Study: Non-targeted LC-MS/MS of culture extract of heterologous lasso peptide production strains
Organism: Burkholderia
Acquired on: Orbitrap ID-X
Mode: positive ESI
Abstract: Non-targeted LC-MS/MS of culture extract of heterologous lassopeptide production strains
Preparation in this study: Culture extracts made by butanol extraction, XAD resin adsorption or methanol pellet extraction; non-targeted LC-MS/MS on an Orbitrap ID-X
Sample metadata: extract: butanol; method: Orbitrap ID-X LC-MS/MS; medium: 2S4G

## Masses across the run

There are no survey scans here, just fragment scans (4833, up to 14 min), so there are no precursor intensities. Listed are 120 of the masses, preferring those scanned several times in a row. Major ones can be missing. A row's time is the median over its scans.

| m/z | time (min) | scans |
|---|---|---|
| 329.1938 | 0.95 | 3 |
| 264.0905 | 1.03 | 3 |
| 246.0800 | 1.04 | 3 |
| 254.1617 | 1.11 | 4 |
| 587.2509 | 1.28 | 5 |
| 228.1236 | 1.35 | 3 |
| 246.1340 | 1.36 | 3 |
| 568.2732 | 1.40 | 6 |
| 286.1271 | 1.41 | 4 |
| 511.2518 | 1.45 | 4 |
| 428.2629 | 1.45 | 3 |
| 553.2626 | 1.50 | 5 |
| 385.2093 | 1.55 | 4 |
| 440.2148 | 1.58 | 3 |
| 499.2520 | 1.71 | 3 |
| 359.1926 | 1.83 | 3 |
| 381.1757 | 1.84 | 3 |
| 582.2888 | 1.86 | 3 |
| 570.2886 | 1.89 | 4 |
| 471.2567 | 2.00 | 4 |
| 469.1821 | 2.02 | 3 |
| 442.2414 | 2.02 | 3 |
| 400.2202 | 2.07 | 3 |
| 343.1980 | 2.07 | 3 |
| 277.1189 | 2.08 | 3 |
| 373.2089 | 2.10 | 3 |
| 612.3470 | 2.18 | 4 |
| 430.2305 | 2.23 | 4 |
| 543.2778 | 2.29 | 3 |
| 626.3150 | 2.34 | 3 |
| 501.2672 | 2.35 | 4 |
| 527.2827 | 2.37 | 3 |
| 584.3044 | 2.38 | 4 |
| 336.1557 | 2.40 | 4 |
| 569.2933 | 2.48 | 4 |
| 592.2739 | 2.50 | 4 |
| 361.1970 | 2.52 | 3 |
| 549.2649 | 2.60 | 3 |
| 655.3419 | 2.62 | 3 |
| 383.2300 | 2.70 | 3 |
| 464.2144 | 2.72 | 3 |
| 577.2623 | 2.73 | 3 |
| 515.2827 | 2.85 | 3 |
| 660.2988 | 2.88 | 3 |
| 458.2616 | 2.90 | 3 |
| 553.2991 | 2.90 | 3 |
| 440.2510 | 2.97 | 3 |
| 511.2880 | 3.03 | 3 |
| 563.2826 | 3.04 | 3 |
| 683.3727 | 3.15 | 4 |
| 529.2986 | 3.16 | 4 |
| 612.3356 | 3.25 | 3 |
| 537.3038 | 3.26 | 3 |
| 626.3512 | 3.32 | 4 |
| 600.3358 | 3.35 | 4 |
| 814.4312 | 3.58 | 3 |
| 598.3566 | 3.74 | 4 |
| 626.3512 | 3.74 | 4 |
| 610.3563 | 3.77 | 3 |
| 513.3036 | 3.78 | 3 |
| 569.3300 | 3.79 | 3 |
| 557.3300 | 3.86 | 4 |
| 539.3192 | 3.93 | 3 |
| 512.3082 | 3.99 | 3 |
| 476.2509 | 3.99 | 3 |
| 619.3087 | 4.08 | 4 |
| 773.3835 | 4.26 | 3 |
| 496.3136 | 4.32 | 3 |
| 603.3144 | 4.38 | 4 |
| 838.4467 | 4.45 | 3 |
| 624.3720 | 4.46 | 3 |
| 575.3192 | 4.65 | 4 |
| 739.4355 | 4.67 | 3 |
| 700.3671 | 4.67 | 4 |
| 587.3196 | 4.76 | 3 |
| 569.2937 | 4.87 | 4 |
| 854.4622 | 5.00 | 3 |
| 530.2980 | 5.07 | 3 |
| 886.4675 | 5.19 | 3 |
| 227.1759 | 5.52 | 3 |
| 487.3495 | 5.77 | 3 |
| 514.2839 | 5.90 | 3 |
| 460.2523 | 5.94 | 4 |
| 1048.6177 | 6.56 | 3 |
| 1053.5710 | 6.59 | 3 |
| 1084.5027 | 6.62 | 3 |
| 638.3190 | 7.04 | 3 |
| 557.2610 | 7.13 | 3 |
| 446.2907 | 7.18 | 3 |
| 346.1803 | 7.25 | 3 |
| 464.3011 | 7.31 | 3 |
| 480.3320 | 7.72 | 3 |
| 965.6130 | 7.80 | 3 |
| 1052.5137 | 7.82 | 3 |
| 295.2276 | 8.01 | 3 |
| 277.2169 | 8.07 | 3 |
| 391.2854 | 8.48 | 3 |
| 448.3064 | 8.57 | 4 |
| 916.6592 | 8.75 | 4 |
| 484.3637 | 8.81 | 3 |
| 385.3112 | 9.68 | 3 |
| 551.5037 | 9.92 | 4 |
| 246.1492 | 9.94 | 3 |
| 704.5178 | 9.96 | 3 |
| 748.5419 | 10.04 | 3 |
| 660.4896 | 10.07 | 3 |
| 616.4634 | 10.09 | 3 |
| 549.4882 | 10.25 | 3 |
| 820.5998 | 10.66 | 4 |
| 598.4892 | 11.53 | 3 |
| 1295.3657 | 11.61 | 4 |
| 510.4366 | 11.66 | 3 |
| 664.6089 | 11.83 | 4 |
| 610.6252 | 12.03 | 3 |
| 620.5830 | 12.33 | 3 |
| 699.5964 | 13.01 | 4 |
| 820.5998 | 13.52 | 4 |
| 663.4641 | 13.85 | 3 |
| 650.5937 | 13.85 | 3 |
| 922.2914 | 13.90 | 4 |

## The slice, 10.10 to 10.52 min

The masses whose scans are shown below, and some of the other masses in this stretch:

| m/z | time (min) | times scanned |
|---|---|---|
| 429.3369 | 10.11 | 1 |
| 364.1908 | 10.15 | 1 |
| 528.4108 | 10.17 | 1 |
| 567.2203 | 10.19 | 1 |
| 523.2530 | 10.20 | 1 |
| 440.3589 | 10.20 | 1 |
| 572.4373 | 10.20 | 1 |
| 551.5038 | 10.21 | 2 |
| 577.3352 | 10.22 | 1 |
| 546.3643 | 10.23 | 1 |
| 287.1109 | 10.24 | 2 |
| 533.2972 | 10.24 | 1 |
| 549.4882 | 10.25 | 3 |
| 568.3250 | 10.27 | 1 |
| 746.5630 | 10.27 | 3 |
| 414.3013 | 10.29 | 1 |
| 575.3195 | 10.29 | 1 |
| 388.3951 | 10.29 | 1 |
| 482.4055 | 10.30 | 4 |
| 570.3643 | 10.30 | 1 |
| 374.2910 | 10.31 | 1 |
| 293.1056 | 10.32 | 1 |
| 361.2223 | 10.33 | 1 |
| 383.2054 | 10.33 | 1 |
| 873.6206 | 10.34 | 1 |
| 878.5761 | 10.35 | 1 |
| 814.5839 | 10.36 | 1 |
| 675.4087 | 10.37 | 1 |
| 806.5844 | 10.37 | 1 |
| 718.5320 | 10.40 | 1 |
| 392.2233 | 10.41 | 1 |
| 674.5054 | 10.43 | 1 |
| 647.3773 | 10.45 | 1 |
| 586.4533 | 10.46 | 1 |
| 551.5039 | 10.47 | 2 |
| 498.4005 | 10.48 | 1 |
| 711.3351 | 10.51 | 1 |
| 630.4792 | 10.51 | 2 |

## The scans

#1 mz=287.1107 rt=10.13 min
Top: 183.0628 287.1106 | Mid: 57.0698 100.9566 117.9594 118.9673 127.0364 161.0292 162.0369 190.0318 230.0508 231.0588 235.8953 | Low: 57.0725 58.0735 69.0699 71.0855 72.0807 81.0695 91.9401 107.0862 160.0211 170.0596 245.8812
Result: Fragments with one fitting formula: 81.0695 C6H9+, 71.0855 C5H11+, 69.0699 C5H9+, 57.0698 C4H9+.

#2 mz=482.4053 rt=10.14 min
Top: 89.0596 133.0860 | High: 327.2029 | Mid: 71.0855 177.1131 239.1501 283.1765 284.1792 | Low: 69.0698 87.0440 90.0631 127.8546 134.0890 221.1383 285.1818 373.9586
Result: C25H56NO7+; most likely C25H52O7 as [M+NH4]+. No structure assigned. Estimated probability 0.89. Likely class: Organooxygen compounds.
Chance of each structure for C25H52O7 [M+NH4]+:
CCCCCCCCCCCCCOCCOCCOCCOCCOCCOCCO, p=28%
CCCCCCCCCCCC(C)OCCOCCOCCOCCOCCOCCO (in silico), p=6%
none of these, p=66%

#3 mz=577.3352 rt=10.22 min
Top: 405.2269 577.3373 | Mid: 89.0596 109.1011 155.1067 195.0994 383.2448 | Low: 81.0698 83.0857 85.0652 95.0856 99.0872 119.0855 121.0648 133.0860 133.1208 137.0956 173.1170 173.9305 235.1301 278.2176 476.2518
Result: Assigned ions: 405.2269 C23H33O6+, 195.0994 C9H16NaO3+, 155.1067 C9H15O2+, 109.1011 C8H13+, 89.0596 C4H9O2+. Best ion formula, uncertain: C30H50NaO9+.

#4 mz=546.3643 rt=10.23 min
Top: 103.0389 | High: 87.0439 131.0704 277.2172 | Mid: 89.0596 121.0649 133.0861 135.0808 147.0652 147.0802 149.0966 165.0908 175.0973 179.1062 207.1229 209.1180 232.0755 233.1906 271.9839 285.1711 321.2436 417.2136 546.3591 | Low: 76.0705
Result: Peaks explained: 277.2172 C18H29O2+, 103.0389 C4H7O3+, 87.0439 C4H7O2+. C28H52NO9+; most likely C28H48O9 as [M+NH4]+. No structure assigned. Estimated probability 0.99. Likely class: Benzene and substituted derivatives.
Chance of each structure for C28H48O9 [M+NH4]+:
CC(C)(C)CC(C)(C)c1ccc(OCCOCCOCCOCCOCCOCCOCC(=O)O)cc1 (in silico), p=22%
CCCCCCCCc1ccc(OCCOCCOCCOCCOCCOCCOCC(=O)O)cc1, p=6%
none of these, p=72%

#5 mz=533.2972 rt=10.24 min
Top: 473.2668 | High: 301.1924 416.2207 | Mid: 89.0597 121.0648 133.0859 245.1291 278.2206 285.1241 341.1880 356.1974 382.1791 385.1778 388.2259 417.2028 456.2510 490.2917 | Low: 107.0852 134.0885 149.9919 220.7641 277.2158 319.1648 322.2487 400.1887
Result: Mass differences fit HNCO to 490.2917. Fragments with one fitting formula: 133.0859 C6H13O3+, 121.0648 C8H9O+, 89.0597 C4H9O2+. Commonly read as 89.0597 (polyethylene glycol unit), though other structures fit.

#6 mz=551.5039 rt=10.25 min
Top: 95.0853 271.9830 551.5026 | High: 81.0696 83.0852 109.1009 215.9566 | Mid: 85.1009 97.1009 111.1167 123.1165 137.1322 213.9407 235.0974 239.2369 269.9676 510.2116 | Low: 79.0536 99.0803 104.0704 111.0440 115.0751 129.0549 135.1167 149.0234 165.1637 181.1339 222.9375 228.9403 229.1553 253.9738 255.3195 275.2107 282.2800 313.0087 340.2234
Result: Best ion formula, uncertain: C35H67O4+. A better scan would help confirm this. Estimated probability 0.69.

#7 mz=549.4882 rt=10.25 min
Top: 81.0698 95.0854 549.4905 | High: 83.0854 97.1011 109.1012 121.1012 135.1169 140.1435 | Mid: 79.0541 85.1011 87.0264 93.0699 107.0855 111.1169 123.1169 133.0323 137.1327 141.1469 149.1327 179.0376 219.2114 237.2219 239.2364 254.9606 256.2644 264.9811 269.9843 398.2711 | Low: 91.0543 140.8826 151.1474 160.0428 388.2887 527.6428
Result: C35H65O4+; most likely C35H66O5 as [M+H-H2O]+. No structure assigned. Estimated probability 0.91. Likely class: Glycerolipids.

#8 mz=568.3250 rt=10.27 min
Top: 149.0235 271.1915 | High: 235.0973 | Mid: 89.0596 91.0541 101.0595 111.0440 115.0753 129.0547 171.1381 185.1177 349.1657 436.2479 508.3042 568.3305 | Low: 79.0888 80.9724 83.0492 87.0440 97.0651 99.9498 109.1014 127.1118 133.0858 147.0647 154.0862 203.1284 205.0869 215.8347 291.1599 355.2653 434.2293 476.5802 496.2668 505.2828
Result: Fragments with one fitting formula: 171.1381 C10H19O2+, 129.0547 C6H9O3+, 115.0753 C6H11O2+, 111.0440 C6H7O2+, 89.0596 C4H9O2+. Tentative formulas, best first: C26H51NO10P+, score 0.40; C31H47NNaO7+, score 0.11.

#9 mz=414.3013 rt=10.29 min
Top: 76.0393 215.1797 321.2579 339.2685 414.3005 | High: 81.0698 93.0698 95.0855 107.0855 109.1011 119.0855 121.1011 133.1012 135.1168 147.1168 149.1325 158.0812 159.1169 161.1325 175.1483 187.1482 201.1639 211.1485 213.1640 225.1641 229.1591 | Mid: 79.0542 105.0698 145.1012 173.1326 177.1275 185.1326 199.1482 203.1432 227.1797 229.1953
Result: [M+H-2H2O]+, C26H43NO5, C12C(O)CC3CC(O)CCC3(C)C1CCC1(C)C(C(C)CCC(=O)NCC(=O)O)CCC21, Glycoursodeoxycholic acid [level 2] The spectrum does not separate it from glycodeoxycholic acid (CC(CCC(=O)NCC(=O)O)C1CCC2C3CCC4CC(O)CCC4(C)C3CC(O)C12C). Compound class: Lipids and lipid-like molecules / Steroids and steroid derivatives.

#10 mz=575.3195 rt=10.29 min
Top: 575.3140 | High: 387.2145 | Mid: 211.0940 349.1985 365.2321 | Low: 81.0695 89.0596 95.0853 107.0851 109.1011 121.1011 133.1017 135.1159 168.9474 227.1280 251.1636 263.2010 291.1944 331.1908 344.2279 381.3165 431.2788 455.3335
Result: Fragments with one fitting formula: 121.1011 C9H13+, 95.0853 C7H11+, 89.0596 C4H9O2+. Tentative formulas, best first: C30H48NaO9+, score 0.28.

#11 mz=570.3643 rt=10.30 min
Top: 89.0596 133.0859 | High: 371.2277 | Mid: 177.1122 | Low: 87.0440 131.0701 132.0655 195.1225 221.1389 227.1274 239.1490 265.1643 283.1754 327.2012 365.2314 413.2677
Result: Tentative formulas, best first: C30H52NO9+, score 0.88. Assuming C30H52NO9+: assigned product ions: 371.2277 C16H35O9+, 177.1122 C8H17O4+, 133.0859 C6H13O3+, 89.0596 C4H9O2+.

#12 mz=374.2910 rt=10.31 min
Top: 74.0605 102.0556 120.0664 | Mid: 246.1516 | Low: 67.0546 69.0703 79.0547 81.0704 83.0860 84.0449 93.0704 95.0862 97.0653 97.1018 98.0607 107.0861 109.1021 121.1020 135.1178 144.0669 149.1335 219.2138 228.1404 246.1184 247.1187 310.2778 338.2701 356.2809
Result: Fragments: 120.0664 C4H10NO3+, 74.0605 C3H8NO+. C20H40NO5+; most likely C20H39NO5 as [M+H]+. No structure assigned. Estimated probability 0.96. Likely class: Carboxylic acids and derivatives.
Chance of each structure for C20H39NO5 [M+H]+:
CC(O)C(NC(=O)CCCCCCCCCCCCCCCO)C(=O)O (in silico), p=5%
CCCCCCC(O)CCCCCCCCC(=O)NC(C(=O)O)C(C)O (in silico), p=5%
CCCCCCCCCCCCCCC(O)C(=O)NC(C(=O)O)C(C)O (in silico), p=3%
none of these, p=87%

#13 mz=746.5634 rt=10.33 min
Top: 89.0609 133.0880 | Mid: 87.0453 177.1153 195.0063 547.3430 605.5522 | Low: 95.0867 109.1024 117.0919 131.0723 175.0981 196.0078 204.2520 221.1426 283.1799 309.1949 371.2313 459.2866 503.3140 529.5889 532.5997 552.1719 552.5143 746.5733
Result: Best ion formula, uncertain: C37H80NO13+. A better scan would help confirm this.

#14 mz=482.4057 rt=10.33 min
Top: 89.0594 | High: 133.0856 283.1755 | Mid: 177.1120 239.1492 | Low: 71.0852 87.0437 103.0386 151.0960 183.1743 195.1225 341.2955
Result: C25H56NO7+; most likely C25H52O7 as [M+NH4]+. No structure assigned. Estimated probability 0.89. Likely class: Organooxygen compounds.
Chance of each structure for C25H52O7 [M+NH4]+:
CCCCCCCCCCCCCOCCOCCOCCOCCOCCOCCO, p=27%
CCCCCCCCCCCC(C)OCCOCCOCCOCCOCCOCCO (in silico), p=8%
none of these, p=65%

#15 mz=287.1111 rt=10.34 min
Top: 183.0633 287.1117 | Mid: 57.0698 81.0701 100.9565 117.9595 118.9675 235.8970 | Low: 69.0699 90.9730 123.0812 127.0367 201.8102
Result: Fragments with one fitting formula: 123.0812 C8H11O+, 81.0701 C6H9+, 57.0698 C4H9+. Tentative formulas, best first: C11H20NaO7+, score 0.09.

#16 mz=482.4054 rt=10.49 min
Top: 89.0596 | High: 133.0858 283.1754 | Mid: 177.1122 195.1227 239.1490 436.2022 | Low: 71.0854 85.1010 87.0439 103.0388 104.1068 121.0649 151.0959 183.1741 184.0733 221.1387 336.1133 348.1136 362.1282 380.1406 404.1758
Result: Fragments: 283.1754 C12H27O7+, 239.1490 C10H23O6+, 195.1227 C8H19O5+. C25H56NO7+; most likely C25H52O7 as [M+NH4]+. No structure assigned. Estimated probability 0.87. Likely class: Organooxygen compounds.
Chance of each structure for C25H52O7 [M+NH4]+:
CCCCCCCCCCCCCOCCOCCOCCOCCOCCOCCO, p=27%
CCCCCCCCCCCC(C)OCCOCCOCCOCCOCCOCCO (in silico), p=8%
none of these, p=65%

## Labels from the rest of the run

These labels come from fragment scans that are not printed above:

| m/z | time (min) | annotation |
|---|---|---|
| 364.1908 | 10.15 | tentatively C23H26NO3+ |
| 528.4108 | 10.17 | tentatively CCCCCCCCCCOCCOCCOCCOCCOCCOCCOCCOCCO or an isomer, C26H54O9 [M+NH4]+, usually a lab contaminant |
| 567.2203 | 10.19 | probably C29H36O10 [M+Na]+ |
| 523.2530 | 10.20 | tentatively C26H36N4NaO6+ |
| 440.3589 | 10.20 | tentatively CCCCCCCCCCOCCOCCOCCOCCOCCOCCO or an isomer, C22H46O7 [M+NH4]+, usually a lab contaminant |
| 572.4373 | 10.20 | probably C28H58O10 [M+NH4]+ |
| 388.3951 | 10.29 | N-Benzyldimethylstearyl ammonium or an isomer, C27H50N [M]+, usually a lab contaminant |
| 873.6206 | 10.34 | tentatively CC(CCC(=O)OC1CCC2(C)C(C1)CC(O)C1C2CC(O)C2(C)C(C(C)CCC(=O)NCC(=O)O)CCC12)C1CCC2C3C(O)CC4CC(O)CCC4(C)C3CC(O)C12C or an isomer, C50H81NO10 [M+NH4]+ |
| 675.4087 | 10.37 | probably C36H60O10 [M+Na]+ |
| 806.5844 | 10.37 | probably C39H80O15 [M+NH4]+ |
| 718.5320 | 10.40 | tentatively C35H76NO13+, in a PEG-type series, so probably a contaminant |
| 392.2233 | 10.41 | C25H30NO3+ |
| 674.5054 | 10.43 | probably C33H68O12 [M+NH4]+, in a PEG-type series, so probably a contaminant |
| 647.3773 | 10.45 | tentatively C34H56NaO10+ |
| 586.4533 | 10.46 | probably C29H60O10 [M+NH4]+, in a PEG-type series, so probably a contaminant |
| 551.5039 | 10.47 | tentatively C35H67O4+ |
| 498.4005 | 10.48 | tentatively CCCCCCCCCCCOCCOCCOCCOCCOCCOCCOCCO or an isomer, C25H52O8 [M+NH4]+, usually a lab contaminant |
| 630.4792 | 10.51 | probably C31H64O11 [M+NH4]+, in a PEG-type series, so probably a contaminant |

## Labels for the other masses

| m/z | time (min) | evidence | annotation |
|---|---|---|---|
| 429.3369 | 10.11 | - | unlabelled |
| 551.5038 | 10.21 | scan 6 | tentatively C35H67O4+ |
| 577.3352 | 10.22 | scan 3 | tentatively C30H50NaO9+ |
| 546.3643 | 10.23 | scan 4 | probably C28H48O9 [M+NH4]+ |
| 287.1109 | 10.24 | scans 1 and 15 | unlabelled |
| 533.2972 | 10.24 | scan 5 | unlabelled |
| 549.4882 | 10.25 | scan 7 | probably C35H66O5 [M+H-H2O]+ |
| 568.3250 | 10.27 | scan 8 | unlabelled |
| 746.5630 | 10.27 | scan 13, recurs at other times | tentatively C37H80NO13+ (perhaps background, or a peak's tail) |
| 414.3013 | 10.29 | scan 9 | putatively Glycoursodeoxycholic acid or an isomer, C26H43NO5 [M+H-2H2O]+ |
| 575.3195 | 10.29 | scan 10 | unlabelled |
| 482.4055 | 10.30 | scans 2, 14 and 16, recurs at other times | probably C25H52O7 [M+NH4]+ (perhaps background, or a peak's tail) |
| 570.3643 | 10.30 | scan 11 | unlabelled |
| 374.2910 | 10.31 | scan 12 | probably C20H39NO5 [M+H]+ |
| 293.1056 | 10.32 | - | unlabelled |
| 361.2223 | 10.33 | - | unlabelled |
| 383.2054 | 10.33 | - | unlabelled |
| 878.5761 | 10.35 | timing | probably [M+Na]+ of the molecule that gives 873.6206 (C50H81NO10) |
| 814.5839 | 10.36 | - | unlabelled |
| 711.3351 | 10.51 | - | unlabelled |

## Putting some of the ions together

- At 10.34 min, 2 masses probably come from one molecule, tentatively CC(CCC(=O)OC1CCC2(C)C(C1)CC(O)C1C2CC(O)C2(C)C(C(C)CCC(=O)NCC(=O)O)CCC12)C1CCC2C3C(O)CC4CC(O)CCC4(C)C3CC(O)C12C or an isomer (C50H81NO10): 873.6206 [M+NH4]+ and 878.5761 [M+Na]+.